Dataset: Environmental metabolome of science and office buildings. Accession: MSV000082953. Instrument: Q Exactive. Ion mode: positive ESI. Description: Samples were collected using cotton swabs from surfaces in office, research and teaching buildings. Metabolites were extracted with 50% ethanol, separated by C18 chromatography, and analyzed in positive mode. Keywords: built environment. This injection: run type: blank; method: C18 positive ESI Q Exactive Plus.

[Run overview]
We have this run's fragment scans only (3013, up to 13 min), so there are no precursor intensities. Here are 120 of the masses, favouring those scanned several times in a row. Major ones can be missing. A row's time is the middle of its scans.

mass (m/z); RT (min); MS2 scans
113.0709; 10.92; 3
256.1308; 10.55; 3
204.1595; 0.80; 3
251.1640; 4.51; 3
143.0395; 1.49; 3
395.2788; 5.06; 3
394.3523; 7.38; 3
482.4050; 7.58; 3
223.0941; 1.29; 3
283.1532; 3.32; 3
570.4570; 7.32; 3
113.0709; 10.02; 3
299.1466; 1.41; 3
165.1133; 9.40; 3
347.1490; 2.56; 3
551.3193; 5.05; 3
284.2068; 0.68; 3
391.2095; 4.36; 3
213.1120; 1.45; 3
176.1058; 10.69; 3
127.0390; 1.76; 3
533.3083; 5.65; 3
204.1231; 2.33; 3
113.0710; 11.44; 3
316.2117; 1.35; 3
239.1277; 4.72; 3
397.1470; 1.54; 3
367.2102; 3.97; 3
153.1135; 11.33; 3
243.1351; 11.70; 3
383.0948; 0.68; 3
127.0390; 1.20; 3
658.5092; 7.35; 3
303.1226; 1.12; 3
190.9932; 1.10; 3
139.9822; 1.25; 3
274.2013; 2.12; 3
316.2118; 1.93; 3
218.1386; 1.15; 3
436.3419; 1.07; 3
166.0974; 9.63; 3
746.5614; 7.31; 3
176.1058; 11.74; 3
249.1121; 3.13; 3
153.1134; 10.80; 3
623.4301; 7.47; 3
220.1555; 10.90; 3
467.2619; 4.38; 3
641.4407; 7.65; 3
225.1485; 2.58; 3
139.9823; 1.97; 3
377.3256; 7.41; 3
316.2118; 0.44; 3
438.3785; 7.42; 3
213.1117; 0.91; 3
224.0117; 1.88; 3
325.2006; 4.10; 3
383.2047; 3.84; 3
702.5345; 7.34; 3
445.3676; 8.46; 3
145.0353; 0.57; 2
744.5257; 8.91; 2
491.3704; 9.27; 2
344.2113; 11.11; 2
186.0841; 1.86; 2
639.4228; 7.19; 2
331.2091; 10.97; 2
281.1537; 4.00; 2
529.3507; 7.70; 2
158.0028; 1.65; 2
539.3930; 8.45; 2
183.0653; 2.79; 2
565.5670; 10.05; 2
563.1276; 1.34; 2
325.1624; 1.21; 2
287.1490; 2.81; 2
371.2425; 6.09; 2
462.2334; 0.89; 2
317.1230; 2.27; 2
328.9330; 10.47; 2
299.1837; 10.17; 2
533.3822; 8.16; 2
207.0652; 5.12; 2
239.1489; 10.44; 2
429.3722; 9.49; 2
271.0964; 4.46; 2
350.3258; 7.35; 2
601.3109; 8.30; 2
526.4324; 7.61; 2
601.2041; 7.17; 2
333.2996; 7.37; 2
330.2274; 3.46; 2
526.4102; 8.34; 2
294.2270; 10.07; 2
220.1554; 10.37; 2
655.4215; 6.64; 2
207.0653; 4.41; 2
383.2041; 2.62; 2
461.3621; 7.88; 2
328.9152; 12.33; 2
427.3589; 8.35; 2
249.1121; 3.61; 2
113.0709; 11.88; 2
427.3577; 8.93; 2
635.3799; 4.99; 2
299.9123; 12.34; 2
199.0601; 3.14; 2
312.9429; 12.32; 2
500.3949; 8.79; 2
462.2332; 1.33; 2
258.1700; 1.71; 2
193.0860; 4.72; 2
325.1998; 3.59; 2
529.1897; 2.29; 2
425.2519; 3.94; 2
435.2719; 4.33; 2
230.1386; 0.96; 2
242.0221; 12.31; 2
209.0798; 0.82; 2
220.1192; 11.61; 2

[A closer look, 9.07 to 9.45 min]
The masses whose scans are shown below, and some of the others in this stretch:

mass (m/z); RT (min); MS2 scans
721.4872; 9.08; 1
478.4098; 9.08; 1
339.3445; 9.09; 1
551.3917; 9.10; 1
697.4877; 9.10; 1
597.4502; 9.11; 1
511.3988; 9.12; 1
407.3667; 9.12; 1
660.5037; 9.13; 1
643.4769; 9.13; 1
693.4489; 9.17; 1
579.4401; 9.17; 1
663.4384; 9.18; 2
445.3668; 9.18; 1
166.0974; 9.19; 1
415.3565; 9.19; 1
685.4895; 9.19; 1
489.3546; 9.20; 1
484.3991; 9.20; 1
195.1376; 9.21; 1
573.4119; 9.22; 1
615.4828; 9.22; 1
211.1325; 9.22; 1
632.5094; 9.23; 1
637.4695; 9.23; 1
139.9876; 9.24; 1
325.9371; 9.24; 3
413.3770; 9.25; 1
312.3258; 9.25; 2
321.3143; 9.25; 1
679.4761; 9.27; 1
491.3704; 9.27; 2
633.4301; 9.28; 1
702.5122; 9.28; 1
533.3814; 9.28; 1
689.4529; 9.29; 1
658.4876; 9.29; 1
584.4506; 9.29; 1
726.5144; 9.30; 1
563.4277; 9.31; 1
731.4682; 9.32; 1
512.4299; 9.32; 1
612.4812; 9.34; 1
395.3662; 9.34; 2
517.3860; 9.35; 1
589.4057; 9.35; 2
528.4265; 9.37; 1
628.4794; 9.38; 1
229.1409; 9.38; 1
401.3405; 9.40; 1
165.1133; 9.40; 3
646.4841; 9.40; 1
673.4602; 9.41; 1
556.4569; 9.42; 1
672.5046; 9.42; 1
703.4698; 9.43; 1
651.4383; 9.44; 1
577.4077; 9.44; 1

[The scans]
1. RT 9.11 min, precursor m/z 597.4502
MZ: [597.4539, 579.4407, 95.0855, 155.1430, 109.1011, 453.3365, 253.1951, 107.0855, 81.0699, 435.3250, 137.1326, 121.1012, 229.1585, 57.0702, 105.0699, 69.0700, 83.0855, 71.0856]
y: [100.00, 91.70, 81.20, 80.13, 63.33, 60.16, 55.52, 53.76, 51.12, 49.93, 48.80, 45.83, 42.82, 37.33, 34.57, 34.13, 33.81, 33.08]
Composition C38H61O5+; not identified further. Likely class: Prenol lipids.
Peaks:
- 57.0702: C4H9+
- 69.0700: C5H9+
- 71.0856: C5H11+
- 81.0699: C6H9+
- 83.0855: C6H11+
- 95.0855: C7H11+
- 105.0699: C8H9+
- 107.0855: C8H11+
- 109.1011: C8H13+
- 137.1326: C10H17+
- 155.1430: C10H19O+
- 229.1585: C16H21O+
- 253.1951: C19H25+
- 435.3250: C30H43O2+
- 453.3365: C30H45O3+
- 579.4407: C38H59O4+
- 597.4539: C38H61O5+ (precursor)

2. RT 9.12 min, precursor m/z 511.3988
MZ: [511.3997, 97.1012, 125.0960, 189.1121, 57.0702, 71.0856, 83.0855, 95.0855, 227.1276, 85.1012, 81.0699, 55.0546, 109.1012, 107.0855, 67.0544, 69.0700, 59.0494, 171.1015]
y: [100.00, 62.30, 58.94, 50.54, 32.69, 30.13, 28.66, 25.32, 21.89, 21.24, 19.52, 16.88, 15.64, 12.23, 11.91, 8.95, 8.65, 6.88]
Ion formula probably C30H55O6+. Likely class: Glycerolipids.
Peaks:
- 55.0546: C4H7+
- 57.0702: C4H9+
- 59.0494: C3H7O+
- 67.0544: C5H7+
- 69.0700: C5H9+
- 71.0856: C5H11+
- 81.0699: C6H9+
- 83.0855: C6H11+
- 85.1012: C6H13+
- 95.0855: C7H11+
- 97.1012: C7H13+
- 107.0855: C8H11+
- 109.1012: C8H13+
- 171.1015: C9H15O3+
- 189.1121: C9H17O4+
- 227.1276: C12H19O4+
- 511.3997: C30H55O6+ (precursor)

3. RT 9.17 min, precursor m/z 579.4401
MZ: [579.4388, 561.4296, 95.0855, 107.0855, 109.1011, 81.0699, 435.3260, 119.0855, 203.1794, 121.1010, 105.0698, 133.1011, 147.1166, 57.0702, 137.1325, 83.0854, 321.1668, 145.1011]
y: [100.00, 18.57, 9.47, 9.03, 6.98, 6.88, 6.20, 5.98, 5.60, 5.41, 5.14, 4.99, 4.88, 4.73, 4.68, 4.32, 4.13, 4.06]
Composition C38H59O4+; not identified further.
Peaks:
- 57.0702: C4H9+
- 81.0699: C6H9+
- 83.0854: C6H11+
- 95.0855: C7H11+
- 105.0698: C8H9+
- 107.0855: C8H11+
- 109.1011: C8H13+
- 119.0855: C9H11+
- 133.1011: C10H13+
- 137.1325: C10H17+
- 145.1011: C11H13+
- 147.1166: C11H15+
- 203.1794: C15H23+
- 435.3260: C30H43O2+
- 561.4296: C38H57O3+
- 579.4388: C38H59O4+ (precursor)

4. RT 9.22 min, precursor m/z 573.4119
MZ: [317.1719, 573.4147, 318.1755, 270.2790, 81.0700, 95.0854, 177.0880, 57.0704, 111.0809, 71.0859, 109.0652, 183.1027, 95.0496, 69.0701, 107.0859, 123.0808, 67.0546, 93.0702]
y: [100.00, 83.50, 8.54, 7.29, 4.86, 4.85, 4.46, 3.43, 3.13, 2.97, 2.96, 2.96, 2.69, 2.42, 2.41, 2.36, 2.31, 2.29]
Ion C33H58NaO6+, likely [M+Na]+ of C33H58O6; structure open.
Peaks:
- 81.0700: C6H9+
- 95.0854: C7H11+
- 177.0880: C9H14NaO2+
- 317.1719: C17H26NaO4+
- 573.4147: C33H58NaO6+ (precursor)

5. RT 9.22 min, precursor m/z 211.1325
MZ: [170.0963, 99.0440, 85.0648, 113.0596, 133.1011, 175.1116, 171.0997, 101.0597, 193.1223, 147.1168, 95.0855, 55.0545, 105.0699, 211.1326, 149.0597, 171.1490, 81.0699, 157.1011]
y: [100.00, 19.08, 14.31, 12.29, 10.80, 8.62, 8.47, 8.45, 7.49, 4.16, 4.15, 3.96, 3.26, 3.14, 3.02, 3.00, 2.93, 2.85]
Ion C12H19O3+, likely [M+H]+ of C12H18O3; structure open. Some main peaks are unassigned, so the spectrum may be mixed.

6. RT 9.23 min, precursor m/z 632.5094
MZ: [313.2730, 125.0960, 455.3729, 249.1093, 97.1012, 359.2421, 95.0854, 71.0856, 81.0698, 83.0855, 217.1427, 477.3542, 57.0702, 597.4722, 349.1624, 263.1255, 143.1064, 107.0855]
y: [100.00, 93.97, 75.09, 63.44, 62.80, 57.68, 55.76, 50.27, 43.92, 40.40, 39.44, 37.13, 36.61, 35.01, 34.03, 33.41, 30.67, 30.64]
Ion formula probably C35H70NO8+.
Peaks:
- 57.0702: C4H9+
- 71.0856: C5H11+
- 81.0698: C6H9+
- 83.0855: C6H11+
- 95.0854: C7H11+
- 97.1012: C7H13+
- 107.0855: C8H11+
- 143.1064: C8H15O2+
- 217.1427: C11H21O4+
- 313.2730: C19H37O3+
- 359.2421: C19H35O6+
- 455.3729: C27H51O5+
- 597.4722: C35H65O7+

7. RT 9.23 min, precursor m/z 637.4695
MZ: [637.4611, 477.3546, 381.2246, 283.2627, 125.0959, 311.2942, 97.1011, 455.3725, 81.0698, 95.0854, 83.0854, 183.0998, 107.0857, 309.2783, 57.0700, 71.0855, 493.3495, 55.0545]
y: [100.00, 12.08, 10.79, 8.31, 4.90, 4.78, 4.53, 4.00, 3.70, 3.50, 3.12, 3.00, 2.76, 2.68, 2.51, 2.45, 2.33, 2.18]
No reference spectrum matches. No formula scored well. By mass alone: 107.0857 C8H11+, 97.1011 C7H13+, 95.0854 C7H11+, 83.0854 C6H11+, 81.0698 C6H9+, 71.0855 C5H11+, 57.0700 C4H9+, 55.0545 C4H7+.

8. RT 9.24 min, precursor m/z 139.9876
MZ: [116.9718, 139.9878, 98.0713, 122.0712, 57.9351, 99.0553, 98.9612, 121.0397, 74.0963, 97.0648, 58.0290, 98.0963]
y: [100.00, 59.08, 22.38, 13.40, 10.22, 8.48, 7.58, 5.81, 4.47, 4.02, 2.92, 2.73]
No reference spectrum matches. No formula scored well.

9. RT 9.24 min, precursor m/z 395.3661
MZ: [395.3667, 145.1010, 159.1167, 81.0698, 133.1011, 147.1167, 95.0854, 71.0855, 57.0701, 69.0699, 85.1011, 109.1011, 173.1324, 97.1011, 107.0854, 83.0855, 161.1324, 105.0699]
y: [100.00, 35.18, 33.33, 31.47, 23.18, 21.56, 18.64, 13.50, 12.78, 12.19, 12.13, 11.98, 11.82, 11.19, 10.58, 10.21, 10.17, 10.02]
Ion C29H47+, likely [M+H-2H2O]+ of C29H50O2; structure open. Likely class: Steroids and steroid derivatives.
Peaks:
- 57.0701: C4H9+
- 69.0699: C5H9+
- 71.0855: C5H11+
- 81.0698: C6H9+
- 83.0855: C6H11+
- 85.1011: C6H13+
- 95.0854: C7H11+
- 97.1011: C7H13+
- 105.0699: C8H9+
- 107.0854: C8H11+
- 109.1011: C8H13+
- 133.1011: C10H13+
- 145.1010: C11H13+
- 147.1167: C11H15+
- 159.1167: C12H15+
- 161.1324: C12H17+
- 173.1324: C13H17+
- 395.3667: C29H47+ (precursor)

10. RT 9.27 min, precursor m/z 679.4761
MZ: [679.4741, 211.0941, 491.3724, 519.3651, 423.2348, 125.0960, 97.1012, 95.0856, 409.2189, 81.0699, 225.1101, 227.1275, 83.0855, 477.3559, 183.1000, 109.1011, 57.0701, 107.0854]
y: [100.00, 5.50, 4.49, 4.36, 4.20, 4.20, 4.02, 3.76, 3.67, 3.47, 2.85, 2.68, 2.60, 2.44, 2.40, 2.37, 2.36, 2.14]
Ion formula probably C37H68NaO9+.
Peaks:
- 57.0701: C4H9+
- 81.0699: C6H9+
- 83.0855: C6H11+
- 95.0856: C7H11+
- 97.1012: C7H13+
- 107.0854: C8H11+
- 109.1011: C8H13+
- 183.1000: C8H16NaO3+
- 211.0941: C9H16NaO4+
- 225.1101: C10H18NaO4+
- 227.1275: C12H19O4+
- 409.2189: C20H34NaO7+
- 423.2348: C21H36NaO7+
- 519.3651: C29H52NaO6+
- 679.4741: C37H68NaO9+ (precursor)

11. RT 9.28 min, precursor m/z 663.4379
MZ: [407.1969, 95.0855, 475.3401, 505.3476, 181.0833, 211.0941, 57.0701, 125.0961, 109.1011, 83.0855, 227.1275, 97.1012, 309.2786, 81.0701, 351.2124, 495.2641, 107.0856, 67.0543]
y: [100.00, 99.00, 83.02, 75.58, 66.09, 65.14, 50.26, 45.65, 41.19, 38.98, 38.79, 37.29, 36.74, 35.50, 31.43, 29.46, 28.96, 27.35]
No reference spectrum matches. No formula scored well. By mass alone: 109.1011 C8H13+, 107.0856 C8H11+, 97.1012 C7H13+, 95.0855 C7H11+, 83.0855 C6H11+, 81.0701 C6H9+, 67.0543 C5H7+, 57.0701 C4H9+.

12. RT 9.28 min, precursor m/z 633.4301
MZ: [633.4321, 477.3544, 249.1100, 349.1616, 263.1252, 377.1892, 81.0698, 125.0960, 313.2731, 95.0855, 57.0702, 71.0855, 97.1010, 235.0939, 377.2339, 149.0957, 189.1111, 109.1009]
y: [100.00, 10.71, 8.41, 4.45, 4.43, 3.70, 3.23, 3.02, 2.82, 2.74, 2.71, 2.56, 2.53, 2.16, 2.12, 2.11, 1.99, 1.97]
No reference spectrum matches. No formula scored well. By mass alone: 149.0957 C10H13O+, 109.1009 C8H13+, 97.1010 C7H13+, 95.0855 C7H11+, 81.0698 C6H9+, 71.0855 C5H11+, 57.0702 C4H9+.

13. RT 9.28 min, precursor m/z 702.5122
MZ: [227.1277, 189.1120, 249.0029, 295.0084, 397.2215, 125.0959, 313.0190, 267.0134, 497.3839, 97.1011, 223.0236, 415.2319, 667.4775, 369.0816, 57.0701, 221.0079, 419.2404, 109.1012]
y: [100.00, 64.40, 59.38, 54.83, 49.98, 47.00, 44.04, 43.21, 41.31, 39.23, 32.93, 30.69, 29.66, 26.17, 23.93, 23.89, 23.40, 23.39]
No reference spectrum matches. No formula scored well. By mass alone: 109.1012 C8H13+, 97.1011 C7H13+, 57.0701 C4H9+.

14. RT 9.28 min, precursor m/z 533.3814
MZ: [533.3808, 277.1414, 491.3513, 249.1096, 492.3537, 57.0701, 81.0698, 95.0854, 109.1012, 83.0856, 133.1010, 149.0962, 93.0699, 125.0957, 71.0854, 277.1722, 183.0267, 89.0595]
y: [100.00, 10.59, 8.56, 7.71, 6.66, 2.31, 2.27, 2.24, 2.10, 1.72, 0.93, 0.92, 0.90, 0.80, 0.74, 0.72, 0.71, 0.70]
Ion C30H54NaO6+, likely [M+Na]+ of C30H54O6; structure open. A better scan would help confirm this.
Peaks:
- 57.0701: C4H9+
- 71.0854: C5H11+
- 81.0698: C6H9+
- 83.0856: C6H11+
- 93.0699: C7H9+
- 95.0854: C7H11+
- 109.1012: C8H13+
- 133.1010: C10H13+
- 149.0962: C10H13O+
- 183.0267: C6H8NaO5+
- 249.1096: C12H18NaO4+
- 277.1414: C14H22NaO4+
- 533.3808: C30H54NaO6+ (precursor)

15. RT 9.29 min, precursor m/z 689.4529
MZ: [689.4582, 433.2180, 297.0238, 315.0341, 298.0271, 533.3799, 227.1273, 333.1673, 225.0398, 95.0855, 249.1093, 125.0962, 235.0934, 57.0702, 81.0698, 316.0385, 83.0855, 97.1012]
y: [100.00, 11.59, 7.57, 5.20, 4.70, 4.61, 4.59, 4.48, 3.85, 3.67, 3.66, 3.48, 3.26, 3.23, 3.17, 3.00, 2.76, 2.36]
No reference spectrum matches. No formula scored well. By mass alone: 97.1012 C7H13+, 95.0855 C7H11+, 83.0855 C6H11+, 81.0698 C6H9+, 57.0702 C4H9+.

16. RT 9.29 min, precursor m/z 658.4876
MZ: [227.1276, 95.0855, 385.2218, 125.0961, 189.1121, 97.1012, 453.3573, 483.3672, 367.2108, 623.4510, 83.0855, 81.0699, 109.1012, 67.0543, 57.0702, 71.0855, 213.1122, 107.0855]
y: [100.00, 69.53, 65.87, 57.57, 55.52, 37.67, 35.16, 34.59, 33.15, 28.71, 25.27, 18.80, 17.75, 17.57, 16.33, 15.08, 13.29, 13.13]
Ion formula probably C36H68NO9+.
Peaks:
- 57.0702: C4H9+
- 67.0543: C5H7+
- 71.0855: C5H11+
- 81.0699: C6H9+
- 83.0855: C6H11+
- 95.0855: C7H11+
- 97.1012: C7H13+
- 107.0855: C8H11+
- 109.1012: C8H13+
- 189.1121: C9H17O4+
- 213.1122: C11H17O4+
- 227.1276: C12H19O4+
- 385.2218: C20H33O7+
- 453.3573: C27H49O5+
- 483.3672: C28H51O6+
- 623.4510: C36H63O8+

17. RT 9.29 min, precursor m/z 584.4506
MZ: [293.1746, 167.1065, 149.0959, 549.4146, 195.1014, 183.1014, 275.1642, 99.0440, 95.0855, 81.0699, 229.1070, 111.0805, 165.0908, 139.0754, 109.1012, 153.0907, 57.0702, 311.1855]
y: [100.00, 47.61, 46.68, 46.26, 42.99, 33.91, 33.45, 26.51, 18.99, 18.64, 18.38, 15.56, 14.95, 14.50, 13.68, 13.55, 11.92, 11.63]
Ion formula probably C33H62NO7+.
Peaks:
- 57.0702: C4H9+
- 81.0699: C6H9+
- 95.0855: C7H11+
- 99.0440: C5H7O2+
- 109.1012: C8H13+
- 111.0805: C7H11O+
- 139.0754: C8H11O2+
- 149.0959: C10H13O+
- 153.0907: C9H13O2+
- 165.0908: C10H13O2+
- 167.1065: C10H15O2+
- 183.1014: C10H15O3+
- 195.1014: C11H15O3+
- 229.1070: C11H17O5+
- 275.1642: C17H23O3+
- 293.1746: C17H25O4+
- 311.1855: C17H27O5+
- 549.4146: C33H57O6+

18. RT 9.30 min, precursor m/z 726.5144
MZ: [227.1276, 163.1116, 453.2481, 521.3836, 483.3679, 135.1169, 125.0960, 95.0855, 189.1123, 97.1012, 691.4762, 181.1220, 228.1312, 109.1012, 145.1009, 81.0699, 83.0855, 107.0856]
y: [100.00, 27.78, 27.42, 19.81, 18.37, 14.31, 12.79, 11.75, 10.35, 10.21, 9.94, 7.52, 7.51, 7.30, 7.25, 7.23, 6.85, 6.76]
Ion C40H72NO10+, likely [M+NH4]+ of C40H68O10; structure open.
Peaks:
- 81.0699: C6H9+
- 83.0855: C6H11+
- 95.0855: C7H11+
- 97.1012: C7H13+
- 107.0856: C8H11+
- 109.1012: C8H13+
- 135.1169: C10H15+
- 145.1009: C11H13+
- 163.1116: C11H15O+
- 181.1220: C11H17O2+
- 189.1123: C9H17O4+
- 227.1276: C12H19O4+
- 453.2481: C24H37O8+
- 483.3679: C28H51O6+
- 521.3836: C31H53O6+
- 691.4762: C40H67O9+

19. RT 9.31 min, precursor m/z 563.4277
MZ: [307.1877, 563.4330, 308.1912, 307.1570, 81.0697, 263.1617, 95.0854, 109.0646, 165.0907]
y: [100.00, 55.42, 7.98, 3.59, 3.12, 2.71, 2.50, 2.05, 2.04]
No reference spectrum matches. Tentative formulas, best first: C32H60NaO6+, score 0.18.

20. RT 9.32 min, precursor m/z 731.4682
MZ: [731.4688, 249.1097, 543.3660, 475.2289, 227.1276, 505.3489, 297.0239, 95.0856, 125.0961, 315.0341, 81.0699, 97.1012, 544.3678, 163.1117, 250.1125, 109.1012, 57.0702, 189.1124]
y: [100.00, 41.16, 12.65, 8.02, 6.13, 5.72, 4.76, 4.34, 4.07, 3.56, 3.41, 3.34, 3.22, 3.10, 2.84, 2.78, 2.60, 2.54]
Comes out with scan 18, and together they fit one molecule, C40H68O10, as [M+NH4]+ there and [M+Na]+ here. The ion is then C40H68NaO10+.
Peaks:
- 57.0702: C4H9+
- 81.0699: C6H9+
- 95.0856: C7H11+
- 97.1012: C7H13+
- 109.1012: C8H13+
- 163.1117: C11H15O+
- 189.1124: C9H17O4+
- 227.1276: C12H19O4+
- 249.1097: C12H18NaO4+
- 297.0239: C12H9O9+
- 315.0341: C12H11O10+
- 475.2289: C24H36NaO8+
- 505.3489: C28H50NaO6+
- 731.4688: C40H68NaO10+ (precursor)

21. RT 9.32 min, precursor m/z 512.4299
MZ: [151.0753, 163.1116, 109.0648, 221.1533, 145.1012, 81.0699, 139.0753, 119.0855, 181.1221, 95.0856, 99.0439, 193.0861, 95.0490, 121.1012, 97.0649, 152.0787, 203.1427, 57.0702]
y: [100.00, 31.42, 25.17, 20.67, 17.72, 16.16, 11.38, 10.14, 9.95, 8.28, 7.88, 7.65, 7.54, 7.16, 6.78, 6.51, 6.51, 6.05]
Ion C30H58NO5+, likely [M+NH4]+ of C30H54O5; structure open.
Peaks:
- 57.0702: C4H9+
- 81.0699: C6H9+
- 95.0490: C6H7O+
- 95.0856: C7H11+
- 97.0649: C6H9O+
- 99.0439: C5H7O2+
- 109.0648: C7H9O+
- 119.0855: C9H11+
- 139.0753: C8H11O2+
- 145.1012: C11H13+
- 151.0753: C9H11O2+
- 163.1116: C11H15O+
- 181.1221: C11H17O2+
- 193.0861: C11H13O3+
- 203.1427: C14H19O+
- 221.1533: C14H21O2+

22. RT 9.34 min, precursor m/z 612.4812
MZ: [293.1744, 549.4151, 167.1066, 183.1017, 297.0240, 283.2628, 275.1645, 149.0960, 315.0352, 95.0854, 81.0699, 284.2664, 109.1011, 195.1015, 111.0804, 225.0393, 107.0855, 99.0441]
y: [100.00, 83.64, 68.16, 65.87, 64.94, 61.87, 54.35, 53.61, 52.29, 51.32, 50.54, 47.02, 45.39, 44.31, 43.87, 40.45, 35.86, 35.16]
Ion C35H66NO7+, likely [M+NH4]+ of C35H62O7; structure open.
Peaks:
- 81.0699: C6H9+
- 95.0854: C7H11+
- 99.0441: C5H7O2+
- 107.0855: C8H11+
- 109.1011: C8H13+
- 111.0804: C7H11O+
- 149.0960: C10H13O+
- 167.1066: C10H15O2+
- 183.1017: C10H15O3+
- 195.1015: C11H15O3+
- 225.0393: C10H9O6+
- 275.1645: C17H23O3+
- 283.2628: C18H35O2+
- 293.1744: C17H25O4+
- 549.4151: C33H57O6+

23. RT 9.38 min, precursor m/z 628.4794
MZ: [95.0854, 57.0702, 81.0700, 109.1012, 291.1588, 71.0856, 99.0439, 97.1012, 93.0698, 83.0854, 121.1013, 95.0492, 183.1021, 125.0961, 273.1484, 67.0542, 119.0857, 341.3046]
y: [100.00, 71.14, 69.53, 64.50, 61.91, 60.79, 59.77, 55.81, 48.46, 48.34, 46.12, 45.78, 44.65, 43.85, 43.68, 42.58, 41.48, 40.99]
Ion formula probably C35H66NO8+.
Peaks:
- 57.0702: C4H9+
- 67.0542: C5H7+
- 71.0856: C5H11+
- 81.0700: C6H9+
- 83.0854: C6H11+
- 93.0698: C7H9+
- 95.0492: C6H7O+
- 95.0854: C7H11+
- 97.1012: C7H13+
- 99.0439: C5H7O2+
- 109.1012: C8H13+
- 119.0857: C9H11+
- 183.1021: C10H15O3+
- 273.1484: C17H21O3+
- 291.1588: C17H23O4+
- 341.3046: C21H41O3+

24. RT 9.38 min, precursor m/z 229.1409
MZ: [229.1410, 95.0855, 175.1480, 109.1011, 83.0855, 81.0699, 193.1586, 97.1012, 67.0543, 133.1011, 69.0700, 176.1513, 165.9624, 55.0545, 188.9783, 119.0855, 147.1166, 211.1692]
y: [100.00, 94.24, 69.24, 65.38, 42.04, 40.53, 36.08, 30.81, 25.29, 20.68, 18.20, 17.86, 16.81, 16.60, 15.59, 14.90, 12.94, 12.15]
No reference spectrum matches. No formula scored well.

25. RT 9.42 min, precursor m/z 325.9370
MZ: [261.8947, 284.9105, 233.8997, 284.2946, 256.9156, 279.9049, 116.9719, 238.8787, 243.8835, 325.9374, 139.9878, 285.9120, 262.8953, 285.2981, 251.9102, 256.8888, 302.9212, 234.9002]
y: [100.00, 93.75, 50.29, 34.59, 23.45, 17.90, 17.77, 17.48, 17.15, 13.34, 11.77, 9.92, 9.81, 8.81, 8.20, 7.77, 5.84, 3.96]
Reads as inorganic or metal-containing ion.

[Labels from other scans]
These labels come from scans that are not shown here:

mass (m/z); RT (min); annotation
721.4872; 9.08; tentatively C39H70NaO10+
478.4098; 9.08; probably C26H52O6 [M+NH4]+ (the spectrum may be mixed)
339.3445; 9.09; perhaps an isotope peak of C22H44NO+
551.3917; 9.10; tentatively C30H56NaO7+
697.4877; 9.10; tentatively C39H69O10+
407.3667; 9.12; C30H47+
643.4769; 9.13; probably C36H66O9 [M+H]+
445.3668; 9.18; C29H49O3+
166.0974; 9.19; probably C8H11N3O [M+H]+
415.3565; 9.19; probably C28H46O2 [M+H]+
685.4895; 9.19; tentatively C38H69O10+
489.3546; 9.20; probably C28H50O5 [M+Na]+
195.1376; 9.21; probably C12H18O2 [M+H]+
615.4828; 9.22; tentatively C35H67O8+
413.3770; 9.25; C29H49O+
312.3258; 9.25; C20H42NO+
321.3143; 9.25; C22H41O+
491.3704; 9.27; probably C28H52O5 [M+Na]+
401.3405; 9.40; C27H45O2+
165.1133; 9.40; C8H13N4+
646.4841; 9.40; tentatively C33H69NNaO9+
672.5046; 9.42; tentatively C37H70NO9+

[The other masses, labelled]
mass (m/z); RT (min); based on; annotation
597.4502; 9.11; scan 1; C38H61O5+
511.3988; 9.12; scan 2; tentatively C30H55O6+
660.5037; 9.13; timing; probably [M+NH4]+ of the molecule that gives 643.4769 (C36H66O9)
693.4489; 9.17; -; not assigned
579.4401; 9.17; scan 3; C38H59O4+
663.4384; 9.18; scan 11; not assigned
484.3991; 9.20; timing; probably [M+NH4]+ of the molecule that gives 489.3546 (C28H50O5)
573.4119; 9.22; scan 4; probably C33H58O6 [M+Na]+
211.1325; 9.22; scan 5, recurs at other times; probably C12H18O3 [M+H]+ (the spectrum may be mixed) (perhaps background, or a peak's tail)
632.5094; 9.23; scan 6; tentatively C35H70NO8+
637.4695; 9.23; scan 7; not assigned
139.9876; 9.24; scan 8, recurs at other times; not assigned (perhaps background, or a peak's tail)
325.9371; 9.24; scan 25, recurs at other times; probably an inorganic or metal-containing ion (perhaps background, or a peak's tail)
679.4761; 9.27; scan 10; tentatively C37H68NaO9+
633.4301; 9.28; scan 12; not assigned
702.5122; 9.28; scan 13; not assigned
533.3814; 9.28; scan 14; probably C30H54O6 [M+Na]+
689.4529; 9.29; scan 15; not assigned
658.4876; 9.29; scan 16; tentatively C36H68NO9+
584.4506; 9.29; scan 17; tentatively C33H62NO7+
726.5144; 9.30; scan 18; probably C40H68O10 [M+NH4]+
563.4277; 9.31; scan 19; not assigned
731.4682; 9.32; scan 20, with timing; probably [M+Na]+ of the molecule that gives 726.5144 (C40H68O10)
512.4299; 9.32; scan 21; probably C30H54O5 [M+NH4]+
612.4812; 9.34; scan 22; probably C35H62O7 [M+NH4]+
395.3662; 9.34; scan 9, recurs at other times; probably C29H50O2 [M+H-2H2O]+ (perhaps background, or a peak's tail)
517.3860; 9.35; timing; probably [M+Na]+ of the molecule that gives 512.4299 (C30H54O5)
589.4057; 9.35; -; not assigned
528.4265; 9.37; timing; probably [M+NH4]+ of the molecule that gives 533.3814 (C30H54O6)
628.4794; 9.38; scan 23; tentatively C35H66NO8+
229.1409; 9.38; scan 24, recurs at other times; not assigned (perhaps background, or a peak's tail)
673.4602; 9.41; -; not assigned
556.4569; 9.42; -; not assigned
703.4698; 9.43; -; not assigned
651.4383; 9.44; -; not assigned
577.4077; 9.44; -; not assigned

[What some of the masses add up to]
- At 9.13 min, 2 masses probably come from one molecule, C36H66O9: 643.4769 [M+H]+ and 660.5037 [M+NH4]+.
- At 9.20 min, 2 masses probably come from one molecule, C28H50O5: 489.3546 [M+Na]+ and 484.3991 [M+NH4]+.
- At 9.28 min, 2 masses probably come from one molecule, C30H54O6: 533.3814 [M+Na]+ and 528.4265 [M+NH4]+.
- At 9.30 min, 2 masses probably come from one molecule, C40H68O10: 726.5144 [M+NH4]+ and 731.4682 [M+Na]+.
- At 9.32 min, 2 masses probably come from one molecule, C30H54O5: 512.4299 [M+NH4]+ and 517.3860 [M+Na]+.